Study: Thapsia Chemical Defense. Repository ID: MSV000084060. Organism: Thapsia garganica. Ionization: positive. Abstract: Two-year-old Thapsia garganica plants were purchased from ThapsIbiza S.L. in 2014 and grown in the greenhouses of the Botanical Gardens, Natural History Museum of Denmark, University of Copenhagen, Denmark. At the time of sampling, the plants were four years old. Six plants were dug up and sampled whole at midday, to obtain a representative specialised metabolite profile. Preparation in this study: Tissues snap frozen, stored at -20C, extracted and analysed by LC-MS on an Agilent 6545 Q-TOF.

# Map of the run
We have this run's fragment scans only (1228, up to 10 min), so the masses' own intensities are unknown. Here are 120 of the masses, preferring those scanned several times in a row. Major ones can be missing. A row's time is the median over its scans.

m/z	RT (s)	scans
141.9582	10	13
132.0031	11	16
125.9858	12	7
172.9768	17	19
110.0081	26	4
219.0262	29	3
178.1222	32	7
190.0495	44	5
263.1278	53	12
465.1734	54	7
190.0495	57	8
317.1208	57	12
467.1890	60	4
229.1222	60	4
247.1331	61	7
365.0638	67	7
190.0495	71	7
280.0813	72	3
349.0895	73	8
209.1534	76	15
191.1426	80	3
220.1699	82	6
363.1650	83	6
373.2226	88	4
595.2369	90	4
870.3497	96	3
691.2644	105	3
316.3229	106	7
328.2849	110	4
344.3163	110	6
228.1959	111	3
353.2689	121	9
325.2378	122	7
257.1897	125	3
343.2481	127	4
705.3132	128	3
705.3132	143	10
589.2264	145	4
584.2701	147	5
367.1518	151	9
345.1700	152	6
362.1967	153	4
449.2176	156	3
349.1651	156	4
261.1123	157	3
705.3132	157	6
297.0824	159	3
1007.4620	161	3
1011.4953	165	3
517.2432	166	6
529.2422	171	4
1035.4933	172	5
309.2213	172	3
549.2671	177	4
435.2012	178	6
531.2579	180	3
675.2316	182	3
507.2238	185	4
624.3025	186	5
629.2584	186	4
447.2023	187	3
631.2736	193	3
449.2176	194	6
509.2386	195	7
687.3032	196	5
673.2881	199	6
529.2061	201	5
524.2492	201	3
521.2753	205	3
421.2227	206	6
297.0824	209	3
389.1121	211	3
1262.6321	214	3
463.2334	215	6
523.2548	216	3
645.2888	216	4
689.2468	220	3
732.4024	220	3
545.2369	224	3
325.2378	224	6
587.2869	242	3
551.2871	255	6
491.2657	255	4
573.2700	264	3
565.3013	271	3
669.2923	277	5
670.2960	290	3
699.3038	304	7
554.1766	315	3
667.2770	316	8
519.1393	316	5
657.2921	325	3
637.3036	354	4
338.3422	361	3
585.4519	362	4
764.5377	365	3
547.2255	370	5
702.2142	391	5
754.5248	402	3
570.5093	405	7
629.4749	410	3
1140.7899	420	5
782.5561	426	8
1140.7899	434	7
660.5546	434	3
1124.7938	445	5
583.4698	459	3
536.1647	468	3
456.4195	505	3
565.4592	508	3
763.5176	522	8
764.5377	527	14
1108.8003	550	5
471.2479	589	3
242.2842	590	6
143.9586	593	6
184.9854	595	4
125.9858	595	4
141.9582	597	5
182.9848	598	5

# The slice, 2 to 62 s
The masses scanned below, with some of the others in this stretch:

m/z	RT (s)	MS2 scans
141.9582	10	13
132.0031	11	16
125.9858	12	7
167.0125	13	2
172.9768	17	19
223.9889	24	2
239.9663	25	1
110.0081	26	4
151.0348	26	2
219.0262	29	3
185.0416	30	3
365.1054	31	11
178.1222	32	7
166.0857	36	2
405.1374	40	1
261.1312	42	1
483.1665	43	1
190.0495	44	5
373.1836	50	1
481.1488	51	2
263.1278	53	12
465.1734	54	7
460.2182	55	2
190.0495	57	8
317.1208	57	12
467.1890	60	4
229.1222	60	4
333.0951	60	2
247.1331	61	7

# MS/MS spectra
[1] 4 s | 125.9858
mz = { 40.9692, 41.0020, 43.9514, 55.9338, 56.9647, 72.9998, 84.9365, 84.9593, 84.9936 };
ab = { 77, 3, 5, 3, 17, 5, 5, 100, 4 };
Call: Reads as inorganic or metal-containing ion. Estimated probability 0.80.

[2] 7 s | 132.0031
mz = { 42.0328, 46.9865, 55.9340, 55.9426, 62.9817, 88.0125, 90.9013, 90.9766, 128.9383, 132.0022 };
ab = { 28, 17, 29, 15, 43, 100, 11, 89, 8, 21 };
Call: Reads as salt cluster ion (C3H4NO2Na2+). This scan alone may not settle the call. Estimated probability 0.95.

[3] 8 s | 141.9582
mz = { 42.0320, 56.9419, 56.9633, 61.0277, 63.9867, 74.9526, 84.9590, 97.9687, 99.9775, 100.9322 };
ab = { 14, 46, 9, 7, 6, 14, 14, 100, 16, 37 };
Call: Reads as inorganic or metal-containing ion. Estimated probability 0.80.

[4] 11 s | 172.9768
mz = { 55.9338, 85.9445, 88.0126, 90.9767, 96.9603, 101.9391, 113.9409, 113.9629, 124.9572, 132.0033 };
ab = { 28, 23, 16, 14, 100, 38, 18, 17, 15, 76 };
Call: Reads as inorganic or metal-containing ion. Estimated probability 0.80.

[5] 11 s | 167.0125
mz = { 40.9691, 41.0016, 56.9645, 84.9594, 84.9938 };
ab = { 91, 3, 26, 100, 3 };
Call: Reads as inorganic or metal-containing ion. Estimated probability 0.80.

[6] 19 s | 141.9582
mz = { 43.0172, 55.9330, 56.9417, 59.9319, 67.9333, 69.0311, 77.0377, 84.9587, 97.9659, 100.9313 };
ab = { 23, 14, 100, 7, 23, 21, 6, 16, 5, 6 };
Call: Reads as inorganic or metal-containing ion. Estimated probability 0.80.

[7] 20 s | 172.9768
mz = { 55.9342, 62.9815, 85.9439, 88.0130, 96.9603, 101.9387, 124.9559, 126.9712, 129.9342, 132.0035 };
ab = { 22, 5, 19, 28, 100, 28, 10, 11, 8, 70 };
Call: Reads as inorganic or metal-containing ion. Estimated probability 0.80.

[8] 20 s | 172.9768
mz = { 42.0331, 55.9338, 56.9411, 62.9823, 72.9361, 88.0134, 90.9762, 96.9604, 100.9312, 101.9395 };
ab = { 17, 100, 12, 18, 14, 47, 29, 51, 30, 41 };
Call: Reads as inorganic or metal-containing ion. Estimated probability 0.80.

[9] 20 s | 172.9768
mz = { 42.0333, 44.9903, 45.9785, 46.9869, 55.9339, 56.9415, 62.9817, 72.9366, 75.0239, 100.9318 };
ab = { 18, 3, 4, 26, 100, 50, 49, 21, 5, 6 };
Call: Reads as inorganic or metal-containing ion. Estimated probability 0.80.

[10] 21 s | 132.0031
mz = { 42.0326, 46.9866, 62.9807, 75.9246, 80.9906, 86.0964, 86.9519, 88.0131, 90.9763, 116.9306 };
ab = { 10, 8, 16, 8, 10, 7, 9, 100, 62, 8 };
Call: Reads as salt cluster ion (C3H4NO2Na2+). This scan alone may not settle the call. Estimated probability 0.95.

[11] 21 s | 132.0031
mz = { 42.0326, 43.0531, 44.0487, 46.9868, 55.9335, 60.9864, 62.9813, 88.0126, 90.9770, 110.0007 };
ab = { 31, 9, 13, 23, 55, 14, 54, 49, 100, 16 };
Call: Reads as inorganic or metal-containing ion. Estimated probability 0.80.

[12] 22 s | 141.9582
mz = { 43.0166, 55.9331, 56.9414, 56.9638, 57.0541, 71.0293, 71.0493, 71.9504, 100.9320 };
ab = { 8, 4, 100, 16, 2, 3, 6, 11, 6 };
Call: Reads as inorganic or metal-containing ion. Estimated probability 0.80.

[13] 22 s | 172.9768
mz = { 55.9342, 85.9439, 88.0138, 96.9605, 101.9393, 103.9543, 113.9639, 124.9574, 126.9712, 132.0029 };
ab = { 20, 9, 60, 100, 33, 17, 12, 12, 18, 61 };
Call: Reads as inorganic or metal-containing ion. Estimated probability 0.80.

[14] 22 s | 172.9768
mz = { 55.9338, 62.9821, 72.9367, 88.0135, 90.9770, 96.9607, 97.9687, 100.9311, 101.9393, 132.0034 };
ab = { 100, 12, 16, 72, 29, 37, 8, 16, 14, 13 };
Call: Reads as inorganic or metal-containing ion. Estimated probability 0.80.

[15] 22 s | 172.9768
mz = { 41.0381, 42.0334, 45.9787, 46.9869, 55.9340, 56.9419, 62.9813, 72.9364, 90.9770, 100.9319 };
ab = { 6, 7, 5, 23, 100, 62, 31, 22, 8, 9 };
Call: Reads as inorganic or metal-containing ion. Estimated probability 0.80.

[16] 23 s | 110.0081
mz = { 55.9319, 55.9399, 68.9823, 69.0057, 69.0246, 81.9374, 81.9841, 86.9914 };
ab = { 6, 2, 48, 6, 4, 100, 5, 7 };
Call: Reads as inorganic or metal-containing ion. Estimated probability 0.80.

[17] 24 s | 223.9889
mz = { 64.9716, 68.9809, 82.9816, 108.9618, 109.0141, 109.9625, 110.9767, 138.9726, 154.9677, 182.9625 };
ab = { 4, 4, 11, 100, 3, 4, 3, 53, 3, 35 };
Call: Reads as inorganic or metal-containing ion. Estimated probability 0.80.

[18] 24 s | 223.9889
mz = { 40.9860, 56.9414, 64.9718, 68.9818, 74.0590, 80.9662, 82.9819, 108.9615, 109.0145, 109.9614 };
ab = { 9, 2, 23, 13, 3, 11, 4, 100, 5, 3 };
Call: Reads as inorganic or metal-containing ion. Estimated probability 0.80.

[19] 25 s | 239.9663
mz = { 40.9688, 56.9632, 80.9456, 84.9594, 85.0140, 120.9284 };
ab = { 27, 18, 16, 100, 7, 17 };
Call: Reads as inorganic or metal-containing ion. This scan alone may not settle the call. Estimated probability 0.78.

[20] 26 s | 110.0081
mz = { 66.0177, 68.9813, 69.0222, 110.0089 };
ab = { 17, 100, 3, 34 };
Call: Best ion formula, uncertain: CH4NO5+. Some main peaks are unassigned, so the spectrum may be mixed.

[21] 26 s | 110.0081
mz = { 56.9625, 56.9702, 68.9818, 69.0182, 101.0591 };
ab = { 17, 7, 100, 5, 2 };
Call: Reads as inorganic or metal-containing ion. Estimated probability 0.80.

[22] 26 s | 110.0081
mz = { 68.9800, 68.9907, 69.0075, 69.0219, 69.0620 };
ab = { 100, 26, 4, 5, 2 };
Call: Best ion formula, uncertain: CH4NO5+. This scan alone may not settle the call. Some main peaks are unassigned, so the spectrum may be mixed.

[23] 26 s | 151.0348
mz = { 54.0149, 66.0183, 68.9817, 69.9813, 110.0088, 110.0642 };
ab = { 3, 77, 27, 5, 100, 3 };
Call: Best ion formula, uncertain: C3H7N2O5+. Another ion of the same compound would help confirm this. Estimated probability 0.73.
Peak assignments:
- m/z 110.0088 CH4NO5+ (loss of C2H3N)

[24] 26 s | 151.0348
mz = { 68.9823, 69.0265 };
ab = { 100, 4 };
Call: Best ion formula, uncertain: C3H7N2O5+. Another ion of the same compound would help confirm this. Some main peaks are unassigned, so the spectrum may be mixed.

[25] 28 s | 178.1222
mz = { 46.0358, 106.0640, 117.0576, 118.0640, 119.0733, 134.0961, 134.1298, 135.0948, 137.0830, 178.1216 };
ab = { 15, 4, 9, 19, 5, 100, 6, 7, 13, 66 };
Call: C11H16NO+; most likely C11H15NO as [M+H]+. No structure assigned. Estimated probability 0.89.
Peak assignments:
- m/z 178.1216 precursor
- m/z 137.0830 C8H11NO+•
- m/z 134.0961 C9H12N+ (loss of C2H4O)
- m/z 118.0640 C8H8N+ (loss of C3H8O)

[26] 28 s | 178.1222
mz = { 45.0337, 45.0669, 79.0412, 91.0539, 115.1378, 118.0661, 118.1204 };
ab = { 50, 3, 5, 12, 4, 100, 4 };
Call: Ion formula C11H16NO+; adduct and structure open. This scan alone may not settle the call.

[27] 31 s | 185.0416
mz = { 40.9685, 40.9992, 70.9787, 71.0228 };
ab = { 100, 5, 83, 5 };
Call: Best ion formula, uncertain: C12H9S+. Some main peaks are unassigned, so the spectrum may be mixed.

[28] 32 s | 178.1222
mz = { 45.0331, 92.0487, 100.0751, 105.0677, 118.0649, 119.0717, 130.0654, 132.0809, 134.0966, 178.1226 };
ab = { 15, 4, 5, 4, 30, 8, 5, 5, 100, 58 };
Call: C11H16NO+; most likely C11H15NO as [M+H]+. No structure assigned. Estimated probability 0.90.
Peak assignments:
- m/z 178.1226 precursor
- m/z 134.0966 C9H12N+ (loss of C2H4O)
- m/z 132.0809 C9H10N+ (loss of C2H6O)
- m/z 130.0654 C9H8N+
- m/z 118.0649 C8H8N+ (loss of C3H8O)
- m/z 100.0751 C5H10NO+ (loss of C6H6)
- m/z 45.0331 C2H5O+

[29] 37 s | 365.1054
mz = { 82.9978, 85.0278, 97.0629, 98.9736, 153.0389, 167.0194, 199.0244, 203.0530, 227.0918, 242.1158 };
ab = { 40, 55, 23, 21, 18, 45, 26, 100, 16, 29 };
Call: Best ion formula, uncertain: C12H22NaO11+. Estimated probability 0.75.
Peak assignments:
- m/z 227.0918 C11H15O5+
- m/z 203.0530 C6H12NaO6+
- m/z 199.0244 C8H7O6+
- m/z 167.0194 C4H7O7+
- m/z 153.0389 C4H9O6+
- m/z 97.0629 C4H10NaO+
- m/z 85.0278 C4H5O2+

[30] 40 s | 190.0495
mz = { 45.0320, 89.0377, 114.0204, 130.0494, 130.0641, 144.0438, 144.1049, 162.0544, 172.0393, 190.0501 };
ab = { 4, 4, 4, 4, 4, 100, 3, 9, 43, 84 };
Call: [M+H]+ of C10H7NO3, probably Kynurenic acid, O=C(O)c1cc(=O)c2ccccc2[nH]1. Estimated probability 0.77.
Chance of each structure for C10H7NO3 [M+H]+:
- Kynurenic acid, O=C(O)c1cc(=O)c2ccccc2[nH]1 (77%)
- 8-hydroxy-2-quinolinecarboxylic acid, O=C(O)c1ccc2cccc(O)c2n1 (4%)
- something else (19%)
Peak assignments:
- m/z 190.0501 precursor
- m/z 172.0393 C10H6NO2+ (loss of H2O)
- m/z 162.0544 C9H8NO2+ (loss of CO)
- m/z 144.0438 C9H6NO+ (loss of CH2O2)
- m/z 89.0377 C7H5+

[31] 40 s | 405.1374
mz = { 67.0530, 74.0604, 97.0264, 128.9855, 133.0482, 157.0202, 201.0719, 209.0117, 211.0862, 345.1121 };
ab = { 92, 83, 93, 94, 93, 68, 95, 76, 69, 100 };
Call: Small ions: 74.0604 C3H8NO+. Formula: undetermined. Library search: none.

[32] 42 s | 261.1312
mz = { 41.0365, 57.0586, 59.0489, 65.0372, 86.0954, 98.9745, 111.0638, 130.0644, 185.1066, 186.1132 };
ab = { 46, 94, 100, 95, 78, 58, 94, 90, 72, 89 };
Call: Small ions: 86.0954 C5H12N+, 59.0489 C3H7O+. Formula: undetermined. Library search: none.

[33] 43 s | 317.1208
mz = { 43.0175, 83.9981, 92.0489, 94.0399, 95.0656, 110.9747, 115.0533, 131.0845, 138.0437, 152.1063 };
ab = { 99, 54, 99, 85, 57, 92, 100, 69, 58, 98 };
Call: Best ion formula, uncertain: C12H22NaO8+. This scan alone may not settle the call.

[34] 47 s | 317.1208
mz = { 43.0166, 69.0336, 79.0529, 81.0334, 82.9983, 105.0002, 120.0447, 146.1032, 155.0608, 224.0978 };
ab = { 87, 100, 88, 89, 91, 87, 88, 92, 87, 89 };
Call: Best ion formula, uncertain: C12H22NaO8+. This scan alone may not settle the call. Estimated probability 0.81.
Peak assignments:
- m/z 81.0334 C5H5O+
- m/z 79.0529 C6H7+
- m/z 69.0336 C4H5O+
- m/z 43.0166 C2H3O+

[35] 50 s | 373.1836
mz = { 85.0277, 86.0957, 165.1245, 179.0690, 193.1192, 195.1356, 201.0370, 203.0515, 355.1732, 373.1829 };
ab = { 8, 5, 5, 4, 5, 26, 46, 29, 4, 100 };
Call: Precursor loses C6H12O6 to 193.1192. Small ions: 86.0957 C5H12N+, 85.0277 C4H5O2+. Formula: undetermined. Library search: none.

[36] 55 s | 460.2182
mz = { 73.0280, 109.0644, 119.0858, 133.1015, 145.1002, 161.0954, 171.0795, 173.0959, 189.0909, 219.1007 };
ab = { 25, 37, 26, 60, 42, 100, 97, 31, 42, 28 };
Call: C21H34NO10+; most likely C21H30O10 as [M+NH4]+. No structure assigned. Estimated probability 0.85.
Peak assignments:
- m/z 219.1007 C13H15O3+
- m/z 189.0909 C12H13O2+
- m/z 173.0959 C12H13O+
- m/z 171.0795 C12H11O+
- m/z 161.0954 C11H13O+
- m/z 145.1002 C11H13+
- m/z 133.1015 C10H13+
- m/z 119.0858 C9H11+
- m/z 109.0644 C7H9O+
- m/z 73.0280 C3H5O2+

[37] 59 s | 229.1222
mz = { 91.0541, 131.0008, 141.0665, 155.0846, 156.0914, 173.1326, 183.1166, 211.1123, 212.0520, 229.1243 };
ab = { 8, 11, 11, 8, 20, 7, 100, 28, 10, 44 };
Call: C15H17O2+; most likely C15H16O2 as [M+H]+. No structure assigned. Estimated probability 0.88.
Peak assignments:
- m/z 229.1243 precursor
- m/z 211.1123 C15H15O+ (loss of H2O)
- m/z 183.1166 C14H15+ (loss of CH2O2)
- m/z 173.1326 C13H17+ (loss of C2O2)
- m/z 155.0846 C12H11+ (loss of C3H6O2)
- m/z 91.0541 C7H7+

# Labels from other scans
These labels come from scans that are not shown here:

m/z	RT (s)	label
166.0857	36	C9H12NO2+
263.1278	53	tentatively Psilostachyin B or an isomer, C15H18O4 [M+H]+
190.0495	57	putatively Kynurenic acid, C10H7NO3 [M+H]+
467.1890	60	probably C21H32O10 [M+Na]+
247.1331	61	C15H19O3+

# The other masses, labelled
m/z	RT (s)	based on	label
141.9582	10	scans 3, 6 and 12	probably an inorganic or metal-containing ion
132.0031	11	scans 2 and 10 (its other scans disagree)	probably a salt cluster ion
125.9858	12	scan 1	probably an inorganic or metal-containing ion
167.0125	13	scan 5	probably an inorganic or metal-containing ion
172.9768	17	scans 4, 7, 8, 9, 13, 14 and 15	probably an inorganic or metal-containing ion
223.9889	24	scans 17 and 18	probably an inorganic or metal-containing ion
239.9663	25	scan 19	probably an inorganic or metal-containing ion
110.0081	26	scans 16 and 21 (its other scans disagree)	probably an inorganic or metal-containing ion
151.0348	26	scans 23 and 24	tentatively C3H7N2O5+
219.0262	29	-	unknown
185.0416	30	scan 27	tentatively C12H9S+ (the spectrum may be mixed)
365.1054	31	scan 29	tentatively C12H22NaO11+
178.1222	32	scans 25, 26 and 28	probably C11H15NO [M+H]+
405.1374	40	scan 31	unknown
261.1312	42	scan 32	unknown
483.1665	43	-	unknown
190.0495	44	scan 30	likely Kynurenic acid, C10H7NO3 [M+H]+
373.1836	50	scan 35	unknown
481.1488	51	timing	probably [M+K]+ of the molecule that gives 460.2182 (C21H30O10)
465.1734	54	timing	probably [M+Na]+ of the molecule that gives 460.2182 (C21H30O10)
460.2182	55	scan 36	probably C21H30O10 [M+NH4]+
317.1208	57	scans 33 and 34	tentatively C12H22NaO8+
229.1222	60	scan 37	probably C15H16O2 [M+H]+
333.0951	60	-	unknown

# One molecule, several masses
- At 55 s, 3 masses probably come from one molecule, C21H30O10: 460.2182 [M+NH4]+, 465.1734 [M+Na]+ and 481.1488 [M+K]+.